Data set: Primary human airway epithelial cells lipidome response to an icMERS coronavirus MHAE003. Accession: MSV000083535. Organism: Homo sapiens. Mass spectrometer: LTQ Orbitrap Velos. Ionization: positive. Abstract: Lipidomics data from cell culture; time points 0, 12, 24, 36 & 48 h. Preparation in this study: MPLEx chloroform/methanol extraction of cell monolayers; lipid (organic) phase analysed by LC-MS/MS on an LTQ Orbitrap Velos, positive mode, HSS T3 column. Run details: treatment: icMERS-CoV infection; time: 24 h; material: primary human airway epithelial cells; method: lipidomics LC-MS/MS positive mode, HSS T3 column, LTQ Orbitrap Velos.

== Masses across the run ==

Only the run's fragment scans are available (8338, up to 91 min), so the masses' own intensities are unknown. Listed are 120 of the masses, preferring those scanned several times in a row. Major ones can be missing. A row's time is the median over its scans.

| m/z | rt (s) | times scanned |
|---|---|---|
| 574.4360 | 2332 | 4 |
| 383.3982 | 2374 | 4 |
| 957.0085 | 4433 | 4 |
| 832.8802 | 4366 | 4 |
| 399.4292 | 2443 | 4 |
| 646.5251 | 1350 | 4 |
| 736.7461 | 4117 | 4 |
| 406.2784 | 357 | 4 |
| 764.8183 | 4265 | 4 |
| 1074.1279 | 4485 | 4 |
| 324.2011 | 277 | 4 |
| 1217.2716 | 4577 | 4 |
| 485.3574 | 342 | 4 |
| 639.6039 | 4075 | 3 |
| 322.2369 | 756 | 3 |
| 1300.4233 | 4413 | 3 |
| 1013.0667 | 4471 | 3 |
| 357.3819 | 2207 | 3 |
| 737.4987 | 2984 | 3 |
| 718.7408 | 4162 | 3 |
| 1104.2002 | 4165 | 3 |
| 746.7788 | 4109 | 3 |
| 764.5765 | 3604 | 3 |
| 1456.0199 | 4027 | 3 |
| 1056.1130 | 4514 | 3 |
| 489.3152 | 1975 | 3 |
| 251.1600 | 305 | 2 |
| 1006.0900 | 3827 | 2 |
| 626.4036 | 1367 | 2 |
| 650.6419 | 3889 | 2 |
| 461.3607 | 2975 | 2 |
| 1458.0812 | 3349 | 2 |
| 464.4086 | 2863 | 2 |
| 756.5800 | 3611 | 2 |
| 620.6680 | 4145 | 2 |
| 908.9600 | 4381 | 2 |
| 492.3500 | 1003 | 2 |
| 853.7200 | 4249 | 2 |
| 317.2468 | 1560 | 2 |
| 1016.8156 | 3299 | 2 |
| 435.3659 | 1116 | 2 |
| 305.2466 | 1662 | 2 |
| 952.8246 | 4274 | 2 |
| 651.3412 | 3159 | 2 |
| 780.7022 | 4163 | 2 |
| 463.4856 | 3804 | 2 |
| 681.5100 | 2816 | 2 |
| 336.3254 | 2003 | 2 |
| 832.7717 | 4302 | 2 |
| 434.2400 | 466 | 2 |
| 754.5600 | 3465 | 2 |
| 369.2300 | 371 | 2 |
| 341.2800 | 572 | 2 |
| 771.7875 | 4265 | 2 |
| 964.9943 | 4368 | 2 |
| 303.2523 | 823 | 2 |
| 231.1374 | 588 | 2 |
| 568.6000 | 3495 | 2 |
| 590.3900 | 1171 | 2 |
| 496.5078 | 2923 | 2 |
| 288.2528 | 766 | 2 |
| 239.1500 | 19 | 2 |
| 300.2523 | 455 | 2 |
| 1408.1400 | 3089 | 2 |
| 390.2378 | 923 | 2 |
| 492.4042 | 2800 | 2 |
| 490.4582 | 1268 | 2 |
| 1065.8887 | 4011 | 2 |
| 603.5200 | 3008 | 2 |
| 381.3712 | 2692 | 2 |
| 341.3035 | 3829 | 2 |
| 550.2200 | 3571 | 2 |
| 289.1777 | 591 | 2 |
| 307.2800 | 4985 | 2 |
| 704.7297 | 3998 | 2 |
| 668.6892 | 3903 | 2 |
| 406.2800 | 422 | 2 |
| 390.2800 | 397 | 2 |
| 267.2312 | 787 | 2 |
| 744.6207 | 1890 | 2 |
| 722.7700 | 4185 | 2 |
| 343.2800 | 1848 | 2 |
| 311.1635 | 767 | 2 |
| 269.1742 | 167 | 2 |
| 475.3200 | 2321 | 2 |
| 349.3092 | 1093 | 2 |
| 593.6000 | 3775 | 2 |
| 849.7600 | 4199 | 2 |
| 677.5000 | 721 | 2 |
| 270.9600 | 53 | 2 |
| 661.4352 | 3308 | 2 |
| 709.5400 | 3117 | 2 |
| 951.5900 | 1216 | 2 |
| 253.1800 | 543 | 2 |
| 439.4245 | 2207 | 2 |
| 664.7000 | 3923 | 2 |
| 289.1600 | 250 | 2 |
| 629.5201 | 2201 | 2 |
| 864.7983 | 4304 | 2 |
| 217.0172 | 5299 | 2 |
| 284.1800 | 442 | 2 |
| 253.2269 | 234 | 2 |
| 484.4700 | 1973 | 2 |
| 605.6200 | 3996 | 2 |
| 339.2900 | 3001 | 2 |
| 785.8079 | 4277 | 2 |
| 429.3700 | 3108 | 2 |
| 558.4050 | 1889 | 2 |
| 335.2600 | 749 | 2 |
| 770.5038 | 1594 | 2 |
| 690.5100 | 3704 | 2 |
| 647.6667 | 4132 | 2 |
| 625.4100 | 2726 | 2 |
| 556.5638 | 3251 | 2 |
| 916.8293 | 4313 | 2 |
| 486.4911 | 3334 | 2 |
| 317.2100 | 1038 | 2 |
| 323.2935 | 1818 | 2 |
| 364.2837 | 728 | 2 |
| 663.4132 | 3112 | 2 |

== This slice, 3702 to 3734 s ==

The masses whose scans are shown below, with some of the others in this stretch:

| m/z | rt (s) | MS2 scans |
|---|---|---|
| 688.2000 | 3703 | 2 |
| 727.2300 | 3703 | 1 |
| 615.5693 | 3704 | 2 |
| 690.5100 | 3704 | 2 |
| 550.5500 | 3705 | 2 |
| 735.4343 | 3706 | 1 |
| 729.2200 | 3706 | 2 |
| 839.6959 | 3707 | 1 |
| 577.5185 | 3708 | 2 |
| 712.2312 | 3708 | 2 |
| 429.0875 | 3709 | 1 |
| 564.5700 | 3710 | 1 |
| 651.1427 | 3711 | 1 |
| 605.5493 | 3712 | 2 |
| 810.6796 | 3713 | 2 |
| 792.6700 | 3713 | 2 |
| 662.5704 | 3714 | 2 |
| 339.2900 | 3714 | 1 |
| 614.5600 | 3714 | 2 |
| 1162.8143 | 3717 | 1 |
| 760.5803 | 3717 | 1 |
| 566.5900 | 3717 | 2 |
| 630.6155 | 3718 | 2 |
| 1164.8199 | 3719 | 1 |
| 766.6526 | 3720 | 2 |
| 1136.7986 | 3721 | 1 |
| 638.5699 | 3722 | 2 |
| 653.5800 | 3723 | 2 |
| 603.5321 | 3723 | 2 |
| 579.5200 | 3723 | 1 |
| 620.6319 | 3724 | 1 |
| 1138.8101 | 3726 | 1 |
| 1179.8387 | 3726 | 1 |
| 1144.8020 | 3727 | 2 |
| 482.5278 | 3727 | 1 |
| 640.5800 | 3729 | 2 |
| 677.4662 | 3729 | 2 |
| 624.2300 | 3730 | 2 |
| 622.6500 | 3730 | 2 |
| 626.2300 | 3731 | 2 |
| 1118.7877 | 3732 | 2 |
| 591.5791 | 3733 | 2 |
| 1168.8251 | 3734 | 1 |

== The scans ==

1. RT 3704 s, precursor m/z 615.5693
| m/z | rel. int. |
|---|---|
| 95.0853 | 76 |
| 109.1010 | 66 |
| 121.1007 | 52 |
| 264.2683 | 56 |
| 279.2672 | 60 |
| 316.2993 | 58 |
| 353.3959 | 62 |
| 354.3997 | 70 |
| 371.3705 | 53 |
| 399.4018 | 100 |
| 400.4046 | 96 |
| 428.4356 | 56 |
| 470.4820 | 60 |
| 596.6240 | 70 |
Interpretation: Fragments with one fitting formula: 121.1007 C9H13+, 109.1010 C8H13+, 95.0853 C7H11+.

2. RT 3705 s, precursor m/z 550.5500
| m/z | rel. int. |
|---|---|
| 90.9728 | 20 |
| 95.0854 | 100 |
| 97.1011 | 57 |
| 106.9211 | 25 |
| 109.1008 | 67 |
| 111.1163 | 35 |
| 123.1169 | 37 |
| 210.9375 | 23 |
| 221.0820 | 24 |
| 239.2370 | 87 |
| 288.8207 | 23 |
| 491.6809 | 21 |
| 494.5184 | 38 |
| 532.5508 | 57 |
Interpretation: Fragments with one fitting formula: 123.1169 C9H15+, 111.1163 C8H15+, 109.1008 C8H13+, 97.1011 C7H13+, 95.0854 C7H11+. Candidate ion formulas, none certain: C36H72NO2+ 0.30.

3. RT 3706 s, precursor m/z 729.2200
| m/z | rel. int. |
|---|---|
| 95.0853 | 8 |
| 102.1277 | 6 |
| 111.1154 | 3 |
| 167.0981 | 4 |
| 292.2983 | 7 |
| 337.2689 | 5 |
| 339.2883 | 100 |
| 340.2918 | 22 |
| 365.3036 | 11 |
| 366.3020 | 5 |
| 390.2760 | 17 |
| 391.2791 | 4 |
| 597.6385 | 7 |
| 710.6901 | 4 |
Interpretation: Fragments with one fitting formula: 102.1277 C6H16N+, 95.0853 C7H11+.

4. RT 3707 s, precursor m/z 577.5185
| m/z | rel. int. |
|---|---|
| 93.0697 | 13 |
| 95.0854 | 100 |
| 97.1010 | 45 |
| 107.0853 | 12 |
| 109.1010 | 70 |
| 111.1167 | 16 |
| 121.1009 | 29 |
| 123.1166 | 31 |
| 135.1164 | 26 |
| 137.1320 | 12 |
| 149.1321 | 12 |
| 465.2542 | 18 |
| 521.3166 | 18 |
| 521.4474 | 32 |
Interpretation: Likely formula C37H70O5 ([M+H-H2O]+, ion C37H69O4+). Class: Glycerolipids.
Assigned peaks:
- m/z 93.0697 C7H9+
- m/z 95.0854 C7H11+
- m/z 97.1010 C7H13+
- m/z 107.0853 C8H11+
- m/z 109.1010 C8H13+
- m/z 111.1167 C8H15+
- m/z 121.1009 C9H13+
- m/z 123.1166 C9H15+
- m/z 135.1164 C10H15+
- m/z 137.1320 C10H17+
- m/z 149.1321 C11H17+

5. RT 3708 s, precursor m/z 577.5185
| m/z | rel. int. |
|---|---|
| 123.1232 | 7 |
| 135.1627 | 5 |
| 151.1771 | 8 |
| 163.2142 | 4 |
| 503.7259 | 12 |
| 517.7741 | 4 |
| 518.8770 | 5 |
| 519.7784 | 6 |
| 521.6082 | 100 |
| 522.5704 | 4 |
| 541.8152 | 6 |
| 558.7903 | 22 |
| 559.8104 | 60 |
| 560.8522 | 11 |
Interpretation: Composition C37H69O4+; not identified further. A better scan would help confirm this.

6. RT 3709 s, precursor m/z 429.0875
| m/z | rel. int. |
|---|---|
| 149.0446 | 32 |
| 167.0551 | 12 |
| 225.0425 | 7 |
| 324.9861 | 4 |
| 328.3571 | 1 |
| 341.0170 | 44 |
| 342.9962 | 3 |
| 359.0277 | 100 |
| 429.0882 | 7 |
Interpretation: Likely siloxane background ion.

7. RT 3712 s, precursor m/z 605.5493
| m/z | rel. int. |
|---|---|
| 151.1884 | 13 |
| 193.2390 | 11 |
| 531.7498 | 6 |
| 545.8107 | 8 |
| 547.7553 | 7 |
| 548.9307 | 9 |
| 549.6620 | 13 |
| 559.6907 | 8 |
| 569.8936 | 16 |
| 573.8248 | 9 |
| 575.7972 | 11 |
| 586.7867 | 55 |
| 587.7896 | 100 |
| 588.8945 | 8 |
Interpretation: Composition C39H73O4+; not identified further. A better scan would help confirm this.

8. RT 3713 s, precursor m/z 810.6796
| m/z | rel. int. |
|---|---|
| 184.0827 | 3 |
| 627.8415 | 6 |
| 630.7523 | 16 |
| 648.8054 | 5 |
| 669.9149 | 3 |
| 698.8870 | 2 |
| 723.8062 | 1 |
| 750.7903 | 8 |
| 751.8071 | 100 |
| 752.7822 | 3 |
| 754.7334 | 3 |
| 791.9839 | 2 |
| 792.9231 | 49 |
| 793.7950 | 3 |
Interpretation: Ion formula probably C48H92NO8+. This ion alone may not settle the call. Some main peaks are unassigned, so the spectrum may be mixed.

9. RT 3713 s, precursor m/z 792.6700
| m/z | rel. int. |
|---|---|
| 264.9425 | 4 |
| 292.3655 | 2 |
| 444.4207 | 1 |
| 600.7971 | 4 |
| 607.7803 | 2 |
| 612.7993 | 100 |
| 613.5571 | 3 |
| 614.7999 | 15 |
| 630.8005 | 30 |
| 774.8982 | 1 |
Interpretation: Composition C48H90NO7+; not identified further. A better scan would help confirm this. Some main peaks are unassigned, so the spectrum may be mixed.

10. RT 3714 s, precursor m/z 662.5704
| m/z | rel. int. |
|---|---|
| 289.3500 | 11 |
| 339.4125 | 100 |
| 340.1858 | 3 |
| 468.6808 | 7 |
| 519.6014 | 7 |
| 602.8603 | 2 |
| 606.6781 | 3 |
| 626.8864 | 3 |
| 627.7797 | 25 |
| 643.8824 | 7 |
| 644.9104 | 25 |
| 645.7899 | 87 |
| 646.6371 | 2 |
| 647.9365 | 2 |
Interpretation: Likely inorganic or metal-containing ion.

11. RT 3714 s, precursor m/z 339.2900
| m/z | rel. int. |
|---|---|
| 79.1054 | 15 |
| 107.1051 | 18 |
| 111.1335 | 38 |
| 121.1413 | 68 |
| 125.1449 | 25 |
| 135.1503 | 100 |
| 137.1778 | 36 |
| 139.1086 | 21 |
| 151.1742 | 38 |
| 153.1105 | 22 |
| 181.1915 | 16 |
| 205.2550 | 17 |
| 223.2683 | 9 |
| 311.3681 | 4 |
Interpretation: Ion formula probably C21H39O3+. A better scan would help confirm this.

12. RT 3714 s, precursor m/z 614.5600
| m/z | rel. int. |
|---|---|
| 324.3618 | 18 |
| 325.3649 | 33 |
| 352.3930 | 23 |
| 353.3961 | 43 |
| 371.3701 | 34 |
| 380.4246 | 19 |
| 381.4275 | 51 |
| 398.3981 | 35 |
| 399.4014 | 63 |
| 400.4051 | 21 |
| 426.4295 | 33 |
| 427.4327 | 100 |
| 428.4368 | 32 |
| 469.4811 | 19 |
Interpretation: Ion formula probably C37H74NO5+. What was isolated is the M+2 isotope of that ion.

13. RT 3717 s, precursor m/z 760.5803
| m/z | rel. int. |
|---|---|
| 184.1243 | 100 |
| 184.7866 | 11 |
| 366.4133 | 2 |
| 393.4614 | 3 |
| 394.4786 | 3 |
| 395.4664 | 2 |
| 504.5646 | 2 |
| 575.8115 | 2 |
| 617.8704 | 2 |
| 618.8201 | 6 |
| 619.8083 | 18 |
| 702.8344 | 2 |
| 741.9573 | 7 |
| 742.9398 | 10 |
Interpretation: A weak lead: PC 34:1, C42H82NO8P, [M+H]+. A better scan would help confirm this.

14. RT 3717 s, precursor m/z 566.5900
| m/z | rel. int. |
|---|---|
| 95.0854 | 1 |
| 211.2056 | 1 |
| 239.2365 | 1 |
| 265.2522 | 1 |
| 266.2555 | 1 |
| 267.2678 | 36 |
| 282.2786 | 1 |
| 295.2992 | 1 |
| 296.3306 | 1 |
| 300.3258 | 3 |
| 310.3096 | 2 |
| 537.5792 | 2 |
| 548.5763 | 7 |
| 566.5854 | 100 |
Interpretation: Likely inorganic or metal-containing ion. A better scan would help confirm this.

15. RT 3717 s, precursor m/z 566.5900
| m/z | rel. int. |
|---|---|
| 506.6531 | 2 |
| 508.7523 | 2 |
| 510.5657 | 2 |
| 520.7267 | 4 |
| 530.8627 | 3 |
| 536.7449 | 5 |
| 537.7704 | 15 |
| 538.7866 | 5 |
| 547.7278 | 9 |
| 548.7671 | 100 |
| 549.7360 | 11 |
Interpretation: Likely inorganic or metal-containing ion. A better scan would help confirm this.

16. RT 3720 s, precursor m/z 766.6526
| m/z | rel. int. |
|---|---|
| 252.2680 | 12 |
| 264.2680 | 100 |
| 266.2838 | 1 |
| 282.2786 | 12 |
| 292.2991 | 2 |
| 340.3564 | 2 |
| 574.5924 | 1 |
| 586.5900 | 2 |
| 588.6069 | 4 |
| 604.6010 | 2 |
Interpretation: Likely formula C46H89NO8 ([M+H-H2O]+, ion C46H88NO7+). Class: Sphingolipids.
Assigned peaks:
- m/z 252.2680 C17H34N+
- m/z 264.2680 C18H34N+
- m/z 282.2786 C18H36NO+
- m/z 588.6069 C40H78NO+ loss of C6H10O6

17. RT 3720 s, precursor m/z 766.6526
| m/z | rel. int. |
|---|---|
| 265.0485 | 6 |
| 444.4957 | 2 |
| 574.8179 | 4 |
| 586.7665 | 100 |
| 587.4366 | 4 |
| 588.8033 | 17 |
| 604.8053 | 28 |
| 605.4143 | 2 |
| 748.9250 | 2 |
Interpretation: Composition C46H88NO7+; not identified further. A better scan would help confirm this. Some main peaks are unassigned, so the spectrum may be mixed.

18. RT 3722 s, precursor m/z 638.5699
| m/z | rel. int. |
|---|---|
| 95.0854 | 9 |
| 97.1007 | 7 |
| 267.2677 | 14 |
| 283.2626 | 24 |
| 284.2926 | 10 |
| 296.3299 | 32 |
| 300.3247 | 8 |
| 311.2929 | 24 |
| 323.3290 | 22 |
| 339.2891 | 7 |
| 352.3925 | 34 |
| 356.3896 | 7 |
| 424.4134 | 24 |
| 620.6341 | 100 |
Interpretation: Composition C39H76NO5+; not identified further.
Assigned peaks:
- m/z 95.0854 C7H11+
- m/z 97.1007 C7H13+
- m/z 267.2677 C18H35O+
- m/z 283.2626 C18H35O2+
- m/z 284.2926 C18H38NO+
- m/z 296.3299 C20H42N+
- m/z 300.3247 C19H42NO+
- m/z 311.2929 C20H39O2+
- m/z 323.3290 C22H43O+
- m/z 339.2891 C21H39O3+
- m/z 352.3925 C24H50N+
- m/z 356.3896 C23H50NO+
- m/z 424.4134 C27H54NO2+

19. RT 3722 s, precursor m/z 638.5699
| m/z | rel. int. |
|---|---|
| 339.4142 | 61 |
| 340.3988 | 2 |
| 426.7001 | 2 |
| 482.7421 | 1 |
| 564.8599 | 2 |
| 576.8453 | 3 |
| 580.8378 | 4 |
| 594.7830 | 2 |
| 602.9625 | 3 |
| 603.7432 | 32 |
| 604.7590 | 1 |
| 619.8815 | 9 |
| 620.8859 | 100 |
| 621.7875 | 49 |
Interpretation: Composition C39H76NO5+; not identified further. A better scan would help confirm this. Some main peaks are unassigned, so the spectrum may be mixed.

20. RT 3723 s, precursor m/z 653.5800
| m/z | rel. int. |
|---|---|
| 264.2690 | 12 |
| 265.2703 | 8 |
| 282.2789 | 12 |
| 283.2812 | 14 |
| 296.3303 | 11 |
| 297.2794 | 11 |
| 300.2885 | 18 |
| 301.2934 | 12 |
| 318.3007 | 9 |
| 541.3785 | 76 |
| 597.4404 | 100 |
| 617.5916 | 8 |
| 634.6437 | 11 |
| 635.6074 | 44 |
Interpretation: Likely inorganic or metal-containing ion. A better scan would help confirm this.

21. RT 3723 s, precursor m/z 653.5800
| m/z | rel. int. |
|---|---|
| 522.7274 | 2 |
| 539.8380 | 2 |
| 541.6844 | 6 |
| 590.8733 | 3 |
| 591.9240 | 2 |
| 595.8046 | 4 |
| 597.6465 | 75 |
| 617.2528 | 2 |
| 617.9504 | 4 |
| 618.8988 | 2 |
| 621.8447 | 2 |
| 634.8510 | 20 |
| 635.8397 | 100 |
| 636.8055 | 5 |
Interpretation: Likely inorganic or metal-containing ion.

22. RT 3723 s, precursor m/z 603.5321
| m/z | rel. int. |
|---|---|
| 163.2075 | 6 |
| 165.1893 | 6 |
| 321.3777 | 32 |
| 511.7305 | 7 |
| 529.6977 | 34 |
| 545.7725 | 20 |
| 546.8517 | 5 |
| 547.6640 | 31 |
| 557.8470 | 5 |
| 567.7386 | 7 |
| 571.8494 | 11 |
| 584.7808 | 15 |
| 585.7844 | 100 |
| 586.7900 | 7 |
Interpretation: Composition C39H71O4+; not identified further. A better scan would help confirm this.

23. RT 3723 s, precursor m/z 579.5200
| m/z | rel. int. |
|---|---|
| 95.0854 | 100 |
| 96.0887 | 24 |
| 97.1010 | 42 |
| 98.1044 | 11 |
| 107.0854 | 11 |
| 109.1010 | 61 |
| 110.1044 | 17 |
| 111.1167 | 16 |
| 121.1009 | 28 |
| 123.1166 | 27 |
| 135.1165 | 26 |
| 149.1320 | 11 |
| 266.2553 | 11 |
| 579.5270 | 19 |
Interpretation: Fragments with one fitting formula: 149.1320 C11H17+, 135.1165 C10H15+, 123.1166 C9H15+, 121.1009 C9H13+, 111.1167 C8H15+, 109.1010 C8H13+, 107.0854 C8H11+, 97.1010 C7H13+, 95.0854 C7H11+.

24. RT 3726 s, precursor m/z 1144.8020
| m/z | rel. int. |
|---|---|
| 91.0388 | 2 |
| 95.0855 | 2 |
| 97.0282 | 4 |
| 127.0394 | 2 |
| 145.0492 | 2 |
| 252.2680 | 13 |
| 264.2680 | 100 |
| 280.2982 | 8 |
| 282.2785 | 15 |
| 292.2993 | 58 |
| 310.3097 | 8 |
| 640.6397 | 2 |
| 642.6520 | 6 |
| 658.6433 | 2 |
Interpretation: Ion formula probably C62H114NO17+.
Assigned peaks:
- m/z 252.2680 C17H34N+
- m/z 264.2680 C18H34N+
- m/z 280.2982 C19H38N+
- m/z 282.2785 C18H36NO+
- m/z 292.2993 C20H38N+
- m/z 310.3097 C20H40NO+
- m/z 642.6520 C44H84NO+

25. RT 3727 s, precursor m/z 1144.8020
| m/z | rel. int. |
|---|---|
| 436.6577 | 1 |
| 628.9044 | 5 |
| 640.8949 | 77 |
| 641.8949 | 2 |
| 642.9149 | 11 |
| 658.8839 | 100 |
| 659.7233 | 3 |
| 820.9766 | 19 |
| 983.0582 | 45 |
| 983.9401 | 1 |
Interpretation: Ion formula probably C62H114NO17+. A better scan would help confirm this. Some main peaks are unassigned, so the spectrum may be mixed.

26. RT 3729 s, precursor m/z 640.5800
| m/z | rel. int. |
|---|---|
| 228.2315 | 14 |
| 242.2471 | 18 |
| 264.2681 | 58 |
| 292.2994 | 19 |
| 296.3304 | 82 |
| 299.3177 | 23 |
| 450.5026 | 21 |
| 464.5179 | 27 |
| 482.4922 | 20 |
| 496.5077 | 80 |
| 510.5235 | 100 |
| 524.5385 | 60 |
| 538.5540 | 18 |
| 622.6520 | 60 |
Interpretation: Ion formula probably C39H78NO5+. A better scan would help confirm this.
Assigned peaks:
- m/z 228.2315 C14H30NO+
- m/z 242.2471 C15H32NO+
- m/z 264.2681 C18H34N+
- m/z 292.2994 C20H38N+
- m/z 296.3304 C20H42N+
- m/z 450.5026 C31H64N+ loss of C8H14O5
- m/z 464.5179 C32H66N+ loss of C7H12O5
- m/z 482.4922 C31H64NO2+ loss of C8H14O3
- m/z 496.5077 C32H66NO2+ loss of C7H12O3
- m/z 510.5235 C33H68NO2+ loss of C6H10O3
- m/z 524.5385 C34H70NO2+ loss of C5H8O3
- m/z 538.5540 C35H72NO2+ loss of C4H6O3

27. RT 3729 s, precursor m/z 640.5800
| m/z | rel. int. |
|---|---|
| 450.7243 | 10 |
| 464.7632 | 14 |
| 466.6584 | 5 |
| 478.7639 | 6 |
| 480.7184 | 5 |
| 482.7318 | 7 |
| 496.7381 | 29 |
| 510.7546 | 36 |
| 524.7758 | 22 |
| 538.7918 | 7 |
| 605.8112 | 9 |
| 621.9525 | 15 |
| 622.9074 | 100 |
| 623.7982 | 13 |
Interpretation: Ion formula probably C39H78NO5+. A better scan would help confirm this. Some main peaks are unassigned, so the spectrum may be mixed.

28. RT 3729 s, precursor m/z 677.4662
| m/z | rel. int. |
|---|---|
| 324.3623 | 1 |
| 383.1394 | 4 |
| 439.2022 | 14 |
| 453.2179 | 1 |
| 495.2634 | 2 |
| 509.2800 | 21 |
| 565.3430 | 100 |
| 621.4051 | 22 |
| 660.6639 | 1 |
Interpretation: Ion formula probably C43H66O4P+.
Assigned peaks:
- m/z 383.1394 C22H24O4P+
- m/z 439.2022 C26H32O4P+
- m/z 509.2800 C31H42O4P+ loss of C12H24
- m/z 565.3430 C35H50O4P+ loss of C8H16
- m/z 621.4051 C39H58O4P+ loss of C4H8

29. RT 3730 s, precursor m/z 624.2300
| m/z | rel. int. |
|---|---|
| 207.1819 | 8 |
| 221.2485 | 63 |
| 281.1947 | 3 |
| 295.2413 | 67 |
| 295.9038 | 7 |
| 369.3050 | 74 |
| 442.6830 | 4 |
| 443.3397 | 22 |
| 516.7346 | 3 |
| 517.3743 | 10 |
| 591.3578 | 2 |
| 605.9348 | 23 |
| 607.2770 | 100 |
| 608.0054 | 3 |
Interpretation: Likely siloxane background ion. A better scan would help confirm this.

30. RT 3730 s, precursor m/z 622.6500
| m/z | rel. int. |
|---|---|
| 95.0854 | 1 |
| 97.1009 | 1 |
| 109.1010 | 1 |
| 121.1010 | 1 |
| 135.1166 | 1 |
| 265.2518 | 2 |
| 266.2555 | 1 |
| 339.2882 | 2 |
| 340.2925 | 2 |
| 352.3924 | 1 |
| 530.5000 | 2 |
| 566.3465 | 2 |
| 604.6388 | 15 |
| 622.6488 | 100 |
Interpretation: Ion formula probably C41H84NO2+.
Assigned peaks:
- m/z 95.0854 C7H11+
- m/z 97.1009 C7H13+
- m/z 109.1010 C8H13+
- m/z 121.1010 C9H13+
- m/z 135.1166 C10H15+
- m/z 265.2518 C18H33O+
- m/z 352.3924 C24H50N+
- m/z 604.6388 C41H82NO+ loss of H2O
- m/z 622.6488 C41H84NO2+ precursor

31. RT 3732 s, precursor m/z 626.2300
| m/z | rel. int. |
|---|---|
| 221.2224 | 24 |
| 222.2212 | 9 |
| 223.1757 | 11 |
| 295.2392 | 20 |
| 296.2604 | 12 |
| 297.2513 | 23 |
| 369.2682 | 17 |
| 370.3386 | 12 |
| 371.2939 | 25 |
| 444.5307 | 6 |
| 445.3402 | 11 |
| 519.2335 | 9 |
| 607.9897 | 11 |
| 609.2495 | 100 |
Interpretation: Likely siloxane background ion. A better scan would help confirm this.

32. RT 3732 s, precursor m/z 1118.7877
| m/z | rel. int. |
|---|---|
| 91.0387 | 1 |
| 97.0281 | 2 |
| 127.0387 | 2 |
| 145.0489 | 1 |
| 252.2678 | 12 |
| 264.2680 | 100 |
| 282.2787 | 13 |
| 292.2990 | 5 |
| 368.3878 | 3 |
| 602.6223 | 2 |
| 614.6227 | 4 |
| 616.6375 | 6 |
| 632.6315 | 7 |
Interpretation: Tentatively CCCCCCCCCCCCCC=CC(O)C(COC1OC(CO)C(OC2OC(CO)C(OC3OC(CO)C(O)C(O)C3O)C(O)C2O)C(O)C1O)NC(=O)CCCCCCCCCCCCCCCCCCCCCCC or a related isomer (C60H113NO18, [M+H-H2O]+).
Assigned peaks:
- m/z 252.2678 C17H34N+
- m/z 264.2680 C18H34N+
- m/z 282.2787 C18H36NO+
- m/z 292.2990 C20H38N+
- m/z 616.6375 C42H82NO+
- m/z 632.6315 C42H82NO2+
Chance of each structure for C60H113NO18 [M+H-H2O]+:
- CCCCCCCCCCCCCC=CC(O)C(COC1OC(CO)C(OC2OC(CO)C(OC3OC(CO)C(O)C(O)C3O)C(O)C2O)C(O)C1O)NC(=O)CCCCCCCCCCCCCCCCCCCCCCC (25%)
- CCCCCCCCCCCCCC=CC(O)C(COC1OC(CO)C(O)C(OC2OC(CO)C(O)C(O)C2O)C1OC1OC(CO)C(O)C(O)C1O)NC(=O)CCCCCCCCCCCCCCCCCCCCCCC (7%)
- CCCCCCCCCCCCCC=CC(O)C(COC1OC(COC2OC(CO)C(OC3OC(CO)C(O)C(O)C3O)C(O)C2O)C(O)C(O)C1O)NC(=O)CCCCCCCCCCCCCCCCCCCCCCC (6%)
- iGb3Cer d18:1/24:0, CCCCCCCCCCCCCC=CC(O)C(COC1OC(CO)C(OC2OC(CO)C(O)C(OC3OC(CO)C(O)C(O)C3O)C2O)C(O)C1O)NC(=O)CCCCCCCCCCCCCCCCCCCCCCC (6%)
- something else (56%)

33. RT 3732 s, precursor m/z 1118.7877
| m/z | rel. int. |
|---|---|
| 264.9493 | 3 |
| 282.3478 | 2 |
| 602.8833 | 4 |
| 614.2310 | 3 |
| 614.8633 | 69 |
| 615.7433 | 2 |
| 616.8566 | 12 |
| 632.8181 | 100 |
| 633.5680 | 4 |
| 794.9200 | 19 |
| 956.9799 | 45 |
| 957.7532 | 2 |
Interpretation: Composition C60H112NO17+; not identified further. A better scan would help confirm this. Some main peaks are unassigned, so the spectrum may be mixed.

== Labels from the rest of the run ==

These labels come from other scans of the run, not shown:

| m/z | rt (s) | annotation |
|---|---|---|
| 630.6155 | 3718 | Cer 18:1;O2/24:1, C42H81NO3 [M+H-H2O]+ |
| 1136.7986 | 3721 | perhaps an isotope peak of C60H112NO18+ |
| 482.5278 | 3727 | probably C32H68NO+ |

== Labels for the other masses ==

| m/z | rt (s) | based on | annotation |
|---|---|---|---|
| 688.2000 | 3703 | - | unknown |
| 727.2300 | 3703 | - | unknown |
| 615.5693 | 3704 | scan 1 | unknown |
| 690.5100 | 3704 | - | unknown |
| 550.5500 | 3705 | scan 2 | unknown |
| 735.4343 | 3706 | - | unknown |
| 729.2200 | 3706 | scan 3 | unknown |
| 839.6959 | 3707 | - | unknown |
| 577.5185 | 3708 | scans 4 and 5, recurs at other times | probably C37H70O5 [M+H-H2O]+ (perhaps background, or a peak's tail) |
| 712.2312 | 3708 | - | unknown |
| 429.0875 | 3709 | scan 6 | probably a siloxane background ion |
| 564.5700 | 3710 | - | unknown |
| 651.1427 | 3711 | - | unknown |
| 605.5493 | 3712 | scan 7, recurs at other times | probably C39H73O4+ (perhaps background, or a peak's tail) |
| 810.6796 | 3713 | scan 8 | tentatively C48H92NO8+ (the spectrum may be mixed) |
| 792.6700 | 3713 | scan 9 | probably C48H90NO7+ (the spectrum may be mixed) |
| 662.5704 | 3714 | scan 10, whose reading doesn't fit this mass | unknown |
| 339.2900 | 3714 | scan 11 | tentatively C21H39O3+ |
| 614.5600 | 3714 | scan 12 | perhaps an isotope peak of C37H74NO5+ |
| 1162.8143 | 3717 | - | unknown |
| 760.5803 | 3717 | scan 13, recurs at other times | tentatively PC 34:1, C42H82NO8P [M+H]+ (perhaps background, or a peak's tail) |
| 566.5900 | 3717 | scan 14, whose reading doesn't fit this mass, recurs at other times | unknown (perhaps background, or a peak's tail) |
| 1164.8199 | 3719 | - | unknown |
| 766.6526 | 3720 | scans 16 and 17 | probably C46H89NO8 [M+H-H2O]+ |
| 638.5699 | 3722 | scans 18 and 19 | C39H76NO5+ |
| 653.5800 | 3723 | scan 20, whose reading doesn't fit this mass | unknown |
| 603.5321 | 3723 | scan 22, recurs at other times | probably C39H71O4+ (perhaps background, or a peak's tail) |
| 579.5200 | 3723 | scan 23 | unknown |
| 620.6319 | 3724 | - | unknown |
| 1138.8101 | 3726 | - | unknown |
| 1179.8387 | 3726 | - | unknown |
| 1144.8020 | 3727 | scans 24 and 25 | tentatively C62H114NO17+ |
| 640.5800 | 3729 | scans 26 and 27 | tentatively C39H78NO5+ |
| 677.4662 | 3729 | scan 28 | tentatively C43H66O4P+ |
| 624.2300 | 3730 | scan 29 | probably a siloxane background ion |
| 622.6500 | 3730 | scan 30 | tentatively C41H84NO2+ |
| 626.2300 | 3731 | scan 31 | probably a siloxane background ion |
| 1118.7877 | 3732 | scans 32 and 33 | tentatively CCCCCCCCCCCCCC=CC(O)C(COC1OC(CO)C(OC2OC(CO)C(OC3OC(CO)C(O)C(O)C3O)C(O)C2O)C(O)C1O)NC(=O)CCCCCCCCCCCCCCCCCCCCCCC or an isomer, C60H113NO18 [M+H-H2O]+ |
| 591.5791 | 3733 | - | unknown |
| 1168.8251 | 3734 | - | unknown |